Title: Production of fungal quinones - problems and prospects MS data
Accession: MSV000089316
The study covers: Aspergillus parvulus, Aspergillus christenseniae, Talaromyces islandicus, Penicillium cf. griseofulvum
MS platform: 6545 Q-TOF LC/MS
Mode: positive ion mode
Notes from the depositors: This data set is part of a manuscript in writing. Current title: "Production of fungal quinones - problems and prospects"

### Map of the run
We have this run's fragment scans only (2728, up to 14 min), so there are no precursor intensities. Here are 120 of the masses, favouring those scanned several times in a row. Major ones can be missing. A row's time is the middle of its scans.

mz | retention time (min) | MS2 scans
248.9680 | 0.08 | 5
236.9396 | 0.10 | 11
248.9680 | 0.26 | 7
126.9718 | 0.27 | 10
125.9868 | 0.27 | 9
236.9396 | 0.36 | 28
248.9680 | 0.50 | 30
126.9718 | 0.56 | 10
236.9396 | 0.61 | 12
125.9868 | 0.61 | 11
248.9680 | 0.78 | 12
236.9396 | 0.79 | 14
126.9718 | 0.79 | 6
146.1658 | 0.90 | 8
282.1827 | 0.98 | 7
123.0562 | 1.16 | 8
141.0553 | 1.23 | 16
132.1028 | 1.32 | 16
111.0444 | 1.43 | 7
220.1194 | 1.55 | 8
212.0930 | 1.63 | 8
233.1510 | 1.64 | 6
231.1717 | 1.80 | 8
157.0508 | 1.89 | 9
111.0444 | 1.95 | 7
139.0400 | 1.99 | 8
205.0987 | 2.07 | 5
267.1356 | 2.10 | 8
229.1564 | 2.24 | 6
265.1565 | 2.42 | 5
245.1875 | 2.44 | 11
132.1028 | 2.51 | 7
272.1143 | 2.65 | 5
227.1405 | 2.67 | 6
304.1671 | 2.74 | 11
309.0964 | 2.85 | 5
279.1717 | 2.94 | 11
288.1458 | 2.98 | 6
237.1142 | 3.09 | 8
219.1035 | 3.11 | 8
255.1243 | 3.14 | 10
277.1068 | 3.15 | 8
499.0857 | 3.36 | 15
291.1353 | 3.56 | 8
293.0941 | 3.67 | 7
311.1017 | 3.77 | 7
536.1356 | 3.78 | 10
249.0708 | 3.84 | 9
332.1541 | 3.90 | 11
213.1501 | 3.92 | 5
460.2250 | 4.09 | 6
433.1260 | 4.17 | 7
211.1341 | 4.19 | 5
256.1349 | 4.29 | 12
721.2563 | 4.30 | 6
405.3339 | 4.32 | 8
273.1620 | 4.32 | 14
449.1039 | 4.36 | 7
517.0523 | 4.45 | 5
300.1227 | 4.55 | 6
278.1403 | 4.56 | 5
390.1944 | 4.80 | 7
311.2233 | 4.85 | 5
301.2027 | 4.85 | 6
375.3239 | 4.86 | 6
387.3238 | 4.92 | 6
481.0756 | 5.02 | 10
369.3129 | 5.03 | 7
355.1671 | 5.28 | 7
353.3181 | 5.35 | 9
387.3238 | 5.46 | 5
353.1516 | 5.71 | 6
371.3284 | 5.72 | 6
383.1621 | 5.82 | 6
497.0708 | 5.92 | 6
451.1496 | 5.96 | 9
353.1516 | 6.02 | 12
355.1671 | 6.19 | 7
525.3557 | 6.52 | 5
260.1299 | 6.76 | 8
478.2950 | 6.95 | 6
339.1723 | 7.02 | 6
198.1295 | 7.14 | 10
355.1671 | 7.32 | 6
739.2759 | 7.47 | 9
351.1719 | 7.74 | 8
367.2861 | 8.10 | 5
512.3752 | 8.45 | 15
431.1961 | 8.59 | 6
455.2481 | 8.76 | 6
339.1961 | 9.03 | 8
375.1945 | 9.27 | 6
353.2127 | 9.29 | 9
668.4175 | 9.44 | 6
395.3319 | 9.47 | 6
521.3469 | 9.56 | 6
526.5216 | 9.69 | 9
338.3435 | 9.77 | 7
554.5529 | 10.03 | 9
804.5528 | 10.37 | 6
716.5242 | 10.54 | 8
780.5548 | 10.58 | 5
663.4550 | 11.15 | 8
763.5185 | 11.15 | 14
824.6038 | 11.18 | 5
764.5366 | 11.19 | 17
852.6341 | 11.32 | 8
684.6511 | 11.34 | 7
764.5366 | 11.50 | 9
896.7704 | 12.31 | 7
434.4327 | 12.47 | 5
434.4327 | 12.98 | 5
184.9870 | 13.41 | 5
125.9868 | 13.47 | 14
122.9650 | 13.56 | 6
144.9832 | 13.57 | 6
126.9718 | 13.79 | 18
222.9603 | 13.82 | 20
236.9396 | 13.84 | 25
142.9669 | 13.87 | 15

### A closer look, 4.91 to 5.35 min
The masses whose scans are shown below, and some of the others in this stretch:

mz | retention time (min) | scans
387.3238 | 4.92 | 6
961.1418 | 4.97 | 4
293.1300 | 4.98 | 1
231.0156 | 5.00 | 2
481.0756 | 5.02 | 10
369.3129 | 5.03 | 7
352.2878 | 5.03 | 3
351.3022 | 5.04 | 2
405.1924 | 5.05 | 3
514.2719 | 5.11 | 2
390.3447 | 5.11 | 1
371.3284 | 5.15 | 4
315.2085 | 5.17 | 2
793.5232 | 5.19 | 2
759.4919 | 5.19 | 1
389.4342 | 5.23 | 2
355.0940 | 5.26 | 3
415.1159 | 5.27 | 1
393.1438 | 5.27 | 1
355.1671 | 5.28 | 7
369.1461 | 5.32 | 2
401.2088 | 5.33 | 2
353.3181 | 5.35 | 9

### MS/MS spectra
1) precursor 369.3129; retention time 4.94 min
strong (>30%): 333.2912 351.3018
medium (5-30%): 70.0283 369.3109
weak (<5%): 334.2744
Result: Composition C21H41N2O3+; not identified further. A better scan would help confirm this.

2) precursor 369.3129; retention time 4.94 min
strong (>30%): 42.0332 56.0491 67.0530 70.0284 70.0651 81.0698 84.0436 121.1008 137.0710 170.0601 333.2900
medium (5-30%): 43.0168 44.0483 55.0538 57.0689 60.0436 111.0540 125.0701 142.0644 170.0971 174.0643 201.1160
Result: Tentative composition C21H41N2O3+. A better scan would help confirm this.
Assigned peaks:
  333.2900 = C21H37N2O+
  142.0644 = C10H8N+
  137.0710 = C7H9N2O+
  125.0701 = C6H9N2O+
  121.1008 = C9H13+
  111.0540 = C5H7N2O+
  84.0436 = C4H6NO+
  81.0698 = C6H9+
  70.0651 = C4H8N+
  70.0284 = C3H4NO+
  60.0436 = C2H6NO+
  57.0689 = C4H9+
  56.0491 = C3H6N+
  55.0538 = C4H7+
  43.0168 = C2H3O+
  42.0332 = C2H4N+

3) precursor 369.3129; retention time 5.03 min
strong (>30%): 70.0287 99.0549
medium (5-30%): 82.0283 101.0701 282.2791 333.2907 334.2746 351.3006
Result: Composition C21H41N2O3+; not identified further.
Assigned peaks:
  351.3006 = C21H39N2O2+
  334.2746 = C21H36NO2+
  333.2907 = C21H37N2O+
  282.2791 = C18H36NO+
  101.0701 = C4H9N2O+
  99.0549 = C4H7N2O+
  82.0283 = C4H4NO+
  70.0287 = C3H4NO+

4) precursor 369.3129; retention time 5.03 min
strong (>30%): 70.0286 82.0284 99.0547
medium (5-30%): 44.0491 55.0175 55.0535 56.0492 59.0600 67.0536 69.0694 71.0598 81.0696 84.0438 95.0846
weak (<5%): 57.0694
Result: Tentative composition C21H41N2O3+.
Assigned peaks:
  99.0547 = C4H7N2O+
  95.0846 = C7H11+
  84.0438 = C4H6NO+
  82.0284 = C4H4NO+
  81.0696 = C6H9+
  71.0598 = C3H7N2+
  70.0286 = C3H4NO+
  69.0694 = C5H9+
  67.0536 = C5H7+
  59.0600 = C2H7N2+
  57.0694 = C4H9+
  56.0492 = C3H6N+
  55.0535 = C4H7+
  55.0175 = C3H3O+
  44.0491 = C2H6N+

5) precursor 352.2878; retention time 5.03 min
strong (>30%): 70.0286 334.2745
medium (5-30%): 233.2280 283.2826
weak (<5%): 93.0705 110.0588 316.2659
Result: Tentative composition C21H38NO3+.
Assigned peaks:
  334.2745 = C21H36NO2+
  110.0588 = C6H8NO+
  93.0705 = C7H9+
  70.0286 = C3H4NO+

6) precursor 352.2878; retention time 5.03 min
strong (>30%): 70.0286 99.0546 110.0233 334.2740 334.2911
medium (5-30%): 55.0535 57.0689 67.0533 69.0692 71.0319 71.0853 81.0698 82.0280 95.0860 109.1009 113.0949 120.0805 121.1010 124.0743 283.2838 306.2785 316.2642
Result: Ion C21H38NO3+, likely [M+H]+ of C21H37NO3; structure open. A better scan would help confirm this.
Assigned peaks:
  334.2740 = C21H36NO2+
  316.2642 = C21H34NO+
  306.2785 = C20H36NO+
  121.1010 = C9H13+
  120.0805 = C8H10N+
  113.0949 = C7H13O+
  110.0233 = C5H4NO2+
  109.1009 = C8H13+
  95.0860 = C7H11+
  82.0280 = C4H4NO+
  81.0698 = C6H9+
  71.0853 = C5H11+
  70.0286 = C3H4NO+
  69.0692 = C5H9+
  67.0533 = C5H7+
  57.0689 = C4H9+
  55.0535 = C4H7+

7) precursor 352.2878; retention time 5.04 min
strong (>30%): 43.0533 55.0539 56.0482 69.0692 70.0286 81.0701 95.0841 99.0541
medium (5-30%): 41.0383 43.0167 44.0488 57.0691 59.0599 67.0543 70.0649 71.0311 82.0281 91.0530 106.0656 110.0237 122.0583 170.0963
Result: Tentative composition C21H38NO3+.
Assigned peaks:
  170.0963 = C12H12N+
  110.0237 = C5H4NO2+
  106.0656 = C7H8N+
  91.0530 = C7H7+
  82.0281 = C4H4NO+
  81.0701 = C6H9+
  70.0649 = C4H8N+
  70.0286 = C3H4NO+
  69.0692 = C5H9+
  67.0543 = C5H7+
  57.0691 = C4H9+
  55.0539 = C4H7+
  44.0488 = C2H6N+
  43.0533 = C3H7+
  41.0383 = C3H5+

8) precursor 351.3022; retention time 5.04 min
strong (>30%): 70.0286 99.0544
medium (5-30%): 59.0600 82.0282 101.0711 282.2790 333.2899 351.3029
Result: Tentative composition C21H39N2O2+.
Assigned peaks:
  351.3029 = C21H39N2O2+ (precursor)
  333.2899 = C21H37N2O+
  282.2790 = C18H36NO+
  101.0711 = C4H9N2O+
  99.0544 = C4H7N2O+
  82.0282 = C4H4NO+
  70.0286 = C3H4NO+
  59.0600 = C2H7N2+

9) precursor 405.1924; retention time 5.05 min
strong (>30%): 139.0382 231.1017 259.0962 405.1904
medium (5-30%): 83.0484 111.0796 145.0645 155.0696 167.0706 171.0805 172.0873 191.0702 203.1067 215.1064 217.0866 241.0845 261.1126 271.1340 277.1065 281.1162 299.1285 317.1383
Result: Ion C22H29O7+, likely [M+H]+ of C22H28O7; structure open. Class: Furofurans.
Assigned peaks:
  405.1904 = C22H29O7+ (precursor)
  317.1383 = C18H21O5+
  299.1285 = C18H19O4+
  277.1065 = C15H17O5+
  261.1126 = C15H17O4+
  259.0962 = C15H15O4+
  241.0845 = C15H13O3+
  231.1017 = C14H15O3+
  217.0866 = C13H13O3+
  215.1064 = C14H15O2+
  203.1067 = C13H15O2+
  191.0702 = C11H11O3+
  171.0805 = C12H11O+
  167.0706 = C9H11O3+
  155.0696 = C8H11O3+
  145.0645 = C10H9O+
  139.0382 = C7H7O3+
  111.0796 = C7H11O+
  83.0484 = C5H7O+
Chance of each structure for C22H28O7 [M+H]+:
  Asteltoxin C, COc1cc(=O)oc(C=CC=CC=CC2OC3OC(C)C(C)(O)C3(C)C2O)c1C, p=12%
  not listed, p=88%

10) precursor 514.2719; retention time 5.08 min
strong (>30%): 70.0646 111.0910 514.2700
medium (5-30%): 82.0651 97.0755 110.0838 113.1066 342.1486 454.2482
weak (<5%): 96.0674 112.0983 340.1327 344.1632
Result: Precursor loses C2H4O2 to 454.2482. Small ions: 113.1066 C6H13N2+, 111.0910 C6H11N2+, 97.0755 C5H9N2+, 82.0651 C5H8N+, 70.0646 C4H8N+. Often a marker: 70.0646 (proline immonium); isomers are possible. Formula: undetermined. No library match.

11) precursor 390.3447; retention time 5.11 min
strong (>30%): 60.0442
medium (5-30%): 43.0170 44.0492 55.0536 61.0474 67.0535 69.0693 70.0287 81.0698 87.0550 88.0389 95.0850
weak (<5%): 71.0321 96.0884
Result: Small ions: 95.0850 C7H11+, 88.0389 C3H6NO2+, 87.0550 C3H7N2O+, 81.0698 C6H9+, 70.0287 C3H4NO+, 69.0693 C5H9+, 67.0535 C5H7+, 60.0442 C2H6NO+, 55.0536 C4H7+, 44.0492 C2H6N+, 43.0170 C2H3O+. Formula: undetermined. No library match.

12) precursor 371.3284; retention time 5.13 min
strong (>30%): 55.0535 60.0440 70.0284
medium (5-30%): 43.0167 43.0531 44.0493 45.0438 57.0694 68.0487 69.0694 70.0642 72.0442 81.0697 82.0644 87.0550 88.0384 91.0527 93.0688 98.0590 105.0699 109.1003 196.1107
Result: Tentative composition C21H43N2O3+.
Assigned peaks:
  109.1003 = C8H13+
  105.0699 = C8H9+
  98.0590 = C5H8NO+
  93.0688 = C7H9+
  88.0384 = C3H6NO2+
  87.0550 = C3H7N2O+
  82.0644 = C5H8N+
  81.0697 = C6H9+
  72.0442 = C3H6NO+
  70.0642 = C4H8N+
  70.0284 = C3H4NO+
  69.0694 = C5H9+
  68.0487 = C4H6N+
  60.0440 = C2H6NO+
  57.0694 = C4H9+
  55.0535 = C4H7+
  44.0493 = C2H6N+
  43.0531 = C3H7+

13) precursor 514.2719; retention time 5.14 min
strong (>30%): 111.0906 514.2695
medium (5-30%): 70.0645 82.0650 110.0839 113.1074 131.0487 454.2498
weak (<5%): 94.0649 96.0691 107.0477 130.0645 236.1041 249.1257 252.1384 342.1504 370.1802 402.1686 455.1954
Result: Small ions: 113.1074 C6H13N2+, 111.0906 C6H11N2+, 82.0650 C5H8N+, 70.0645 C4H8N+. Often a marker: 70.0645 (proline immonium); isomers are possible. Formula: undetermined. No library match.

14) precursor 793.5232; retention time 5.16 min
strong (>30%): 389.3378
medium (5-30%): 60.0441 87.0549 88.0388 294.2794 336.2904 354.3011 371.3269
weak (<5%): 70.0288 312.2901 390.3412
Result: Small ions: 88.0388 C3H6NO2+, 87.0549 C3H7N2O+, 60.0441 C2H6NO+. Formula: undetermined. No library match.

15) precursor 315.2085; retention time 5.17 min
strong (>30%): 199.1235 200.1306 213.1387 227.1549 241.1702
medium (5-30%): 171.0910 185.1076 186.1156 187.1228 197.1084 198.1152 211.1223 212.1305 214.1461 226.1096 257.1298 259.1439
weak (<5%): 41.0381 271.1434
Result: Ion C19H27N2O2+, likely [M+H]+ of C19H26N2O2; structure open.
Assigned peaks:
  271.1434 = C16H19N2O2+
  259.1439 = C15H19N2O2+
  241.1702 = C16H21N2+
  227.1549 = C15H19N2+
  226.1096 = C14H14N2O+•
  213.1387 = C14H17N2+
  211.1223 = C14H15N2+
  200.1306 = C13H16N2+•
  199.1235 = C13H15N2+
  187.1228 = C12H15N2+
  186.1156 = C12H14N2+•
  185.1076 = C12H13N2+
  171.0910 = C11H11N2+
  41.0381 = C3H5+

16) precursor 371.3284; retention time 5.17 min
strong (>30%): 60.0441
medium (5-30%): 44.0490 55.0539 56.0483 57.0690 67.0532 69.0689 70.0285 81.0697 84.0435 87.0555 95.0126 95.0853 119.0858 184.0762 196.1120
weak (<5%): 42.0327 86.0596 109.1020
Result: Composition C21H43N2O3+; not identified further. A better scan would help confirm this.
Assigned peaks:
  119.0858 = C9H11+
  95.0853 = C7H11+
  95.0126 = C5H3O2+
  87.0555 = C3H7N2O+
  86.0596 = C4H8NO+
  84.0435 = C4H6NO+
  81.0697 = C6H9+
  70.0285 = C3H4NO+
  69.0689 = C5H9+
  67.0532 = C5H7+
  60.0441 = C2H6NO+
  57.0690 = C4H9+
  55.0539 = C4H7+
  44.0490 = C2H6N+

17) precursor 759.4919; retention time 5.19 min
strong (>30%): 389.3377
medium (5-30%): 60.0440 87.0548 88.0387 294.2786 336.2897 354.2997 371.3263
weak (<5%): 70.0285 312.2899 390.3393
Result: Small ions: 88.0387 C3H6NO2+, 87.0548 C3H7N2O+, 60.0440 C2H6NO+. Formula: undetermined. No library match.

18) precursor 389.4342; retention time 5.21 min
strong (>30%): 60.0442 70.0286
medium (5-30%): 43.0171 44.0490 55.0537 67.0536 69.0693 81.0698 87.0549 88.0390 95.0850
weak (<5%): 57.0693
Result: Small ions: 95.0850 C7H11+, 88.0390 C3H6NO2+, 87.0549 C3H7N2O+, 81.0698 C6H9+, 70.0286 C3H4NO+, 69.0693 C5H9+, 67.0536 C5H7+, 60.0442 C2H6NO+, 55.0537 C4H7+, 44.0490 C2H6N+, 43.0171 C2H3O+. Formula: undetermined. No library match.

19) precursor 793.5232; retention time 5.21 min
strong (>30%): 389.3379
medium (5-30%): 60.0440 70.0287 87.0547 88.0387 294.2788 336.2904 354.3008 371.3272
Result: Small ions: 88.0387 C3H6NO2+, 87.0547 C3H7N2O+, 70.0287 C3H4NO+, 60.0440 C2H6NO+. Formula: undetermined. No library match.

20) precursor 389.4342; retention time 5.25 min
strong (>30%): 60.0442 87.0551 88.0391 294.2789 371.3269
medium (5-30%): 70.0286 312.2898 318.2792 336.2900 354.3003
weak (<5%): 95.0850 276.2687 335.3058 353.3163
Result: Small ions: 88.0391 C3H6NO2+, 87.0551 C3H7N2O+, 70.0286 C3H4NO+, 60.0442 C2H6NO+. Formula: undetermined. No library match.

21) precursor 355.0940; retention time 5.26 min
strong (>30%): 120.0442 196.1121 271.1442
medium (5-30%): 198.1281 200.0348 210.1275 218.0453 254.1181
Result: Tentative composition C18H15N2O6+. A better scan would help confirm this.

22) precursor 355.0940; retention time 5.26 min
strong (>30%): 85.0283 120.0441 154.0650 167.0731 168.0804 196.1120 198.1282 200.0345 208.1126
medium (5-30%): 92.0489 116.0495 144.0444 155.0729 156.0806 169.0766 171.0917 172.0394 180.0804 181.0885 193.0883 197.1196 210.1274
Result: Ion C18H15N2O6+, likely [M+H]+ of C18H14N2O6; structure open.
Assigned peaks:
  208.1126 = C15H14N+
  200.0345 = C11H6NO3+
  193.0883 = C14H11N+•
  181.0885 = C13H11N+•
  180.0804 = C13H10N+
  172.0394 = C10H6NO2+
  171.0917 = C11H11N2+
  168.0804 = C12H10N+
  167.0731 = C12H9N+•
  156.0806 = C11H10N+
  155.0729 = C11H9N+•
  154.0650 = C11H8N+
  144.0444 = C9H6NO+
  120.0441 = C7H6NO+
  116.0495 = C8H6N+
  92.0489 = C6H6N+
  85.0283 = C4H5O2+
Chance of each structure for C18H14N2O6 [M+H]+:
  O=C(C=CC(=O)Nc1ccccc1C(=O)O)Nc1ccccc1C(=O)O, p=40%
  O=C(O)C=CC(=O)Nc1ccccc1C(=O)Nc1cccc(C(=O)O)c1, p=10%
  not listed, p=50%

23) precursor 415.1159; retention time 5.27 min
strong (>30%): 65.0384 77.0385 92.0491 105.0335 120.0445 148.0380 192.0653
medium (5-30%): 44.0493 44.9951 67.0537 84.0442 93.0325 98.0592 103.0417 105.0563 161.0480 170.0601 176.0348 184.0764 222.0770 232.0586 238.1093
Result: Tentative formulas, best first: C20H19N2O8+ 0.60. If right, neutral C20H18N2O8, [M+H]+. Assuming C20H19N2O8+: peaks explained: 232.0586 C12H10NO4+, 192.0653 C10H10NO3+, 170.0601 C11H8NO+, 148.0380 C8H6NO2+, 120.0445 C7H6NO+, 105.0335 C7H5O+, 98.0592 C5H8NO+, 93.0325 C6H5O+, 92.0491 C6H6N+, 84.0442 C4H6NO+, 77.0385 C6H5+, 67.0537 C5H7+, 65.0384 C5H5+, 44.0493 C2H6N+. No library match.

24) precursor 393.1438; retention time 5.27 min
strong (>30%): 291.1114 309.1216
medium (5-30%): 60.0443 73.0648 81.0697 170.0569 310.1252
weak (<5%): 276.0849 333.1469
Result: Tentative composition C20H22N2NaO5+. Class: Isoindoles and derivatives. A better scan would help confirm this.
Assigned peaks:
  291.1114 = C18H15N2O2+
  170.0569 = C9H9NNaO+
  81.0697 = C6H9+
  73.0648 = C4H9O+
  60.0443 = C2H6NO+
Chance of each structure for C20H22N2O5 [M+Na]+:
  Speradine D, CC(=O)CC(=O)N1C(=O)C2C(Cc3cccc4c3C2(O)C(=O)N4C)C1(C)C, p=29%
  not listed, p=71%

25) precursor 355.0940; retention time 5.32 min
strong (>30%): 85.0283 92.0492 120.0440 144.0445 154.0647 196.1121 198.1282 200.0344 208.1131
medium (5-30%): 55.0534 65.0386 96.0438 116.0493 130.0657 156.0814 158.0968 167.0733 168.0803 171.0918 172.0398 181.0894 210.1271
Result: Ion C18H15N2O6+, likely [M+H]+ of C18H14N2O6; structure open.
Assigned peaks:
  200.0344 = C11H6NO3+
  172.0398 = C10H6NO2+
  171.0918 = C11H11N2+
  168.0803 = C12H10N+
  167.0733 = C12H9N+•
  154.0647 = C11H8N+
  144.0445 = C9H6NO+
  130.0657 = C9H8N+
  120.0440 = C7H6NO+
  116.0493 = C8H6N+
  96.0438 = C5H6NO+
  92.0492 = C6H6N+
  85.0283 = C4H5O2+
  65.0386 = C5H5+
  55.0534 = C4H7+
Chance of each structure for C18H14N2O6 [M+H]+:
  O=C(C=CC(=O)Nc1ccccc1C(=O)O)Nc1ccccc1C(=O)O, p=40%
  O=C(O)C=CC(=O)Nc1ccccc1C(=O)Nc1cccc(C(=O)O)c1, p=10%
  not listed, p=50%

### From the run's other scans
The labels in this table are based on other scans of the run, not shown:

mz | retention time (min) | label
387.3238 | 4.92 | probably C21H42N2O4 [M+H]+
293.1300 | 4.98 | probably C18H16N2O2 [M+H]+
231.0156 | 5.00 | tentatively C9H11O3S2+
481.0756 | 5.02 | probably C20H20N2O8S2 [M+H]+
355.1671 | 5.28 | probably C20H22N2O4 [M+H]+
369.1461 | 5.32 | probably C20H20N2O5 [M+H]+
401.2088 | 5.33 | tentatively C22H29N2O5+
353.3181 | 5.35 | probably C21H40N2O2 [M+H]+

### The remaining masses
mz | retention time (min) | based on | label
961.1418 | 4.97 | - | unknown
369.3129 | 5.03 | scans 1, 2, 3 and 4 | probably C21H41N2O3+
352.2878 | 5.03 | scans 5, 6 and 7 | probably C21H37NO3 [M+H]+
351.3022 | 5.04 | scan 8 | tentatively C21H39N2O2+
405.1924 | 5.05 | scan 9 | probably C22H28O7 [M+H]+
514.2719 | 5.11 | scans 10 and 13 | unknown
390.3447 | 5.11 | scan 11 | unknown
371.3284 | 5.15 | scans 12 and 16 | tentatively C21H43N2O3+
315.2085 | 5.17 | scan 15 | probably C19H26N2O2 [M+H]+
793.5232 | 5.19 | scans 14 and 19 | unknown
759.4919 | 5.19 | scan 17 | unknown
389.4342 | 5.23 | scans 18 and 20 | unknown
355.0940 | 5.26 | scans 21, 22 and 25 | probably C18H14N2O6 [M+H]+
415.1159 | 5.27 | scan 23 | unknown
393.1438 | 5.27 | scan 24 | tentatively C20H22N2NaO5+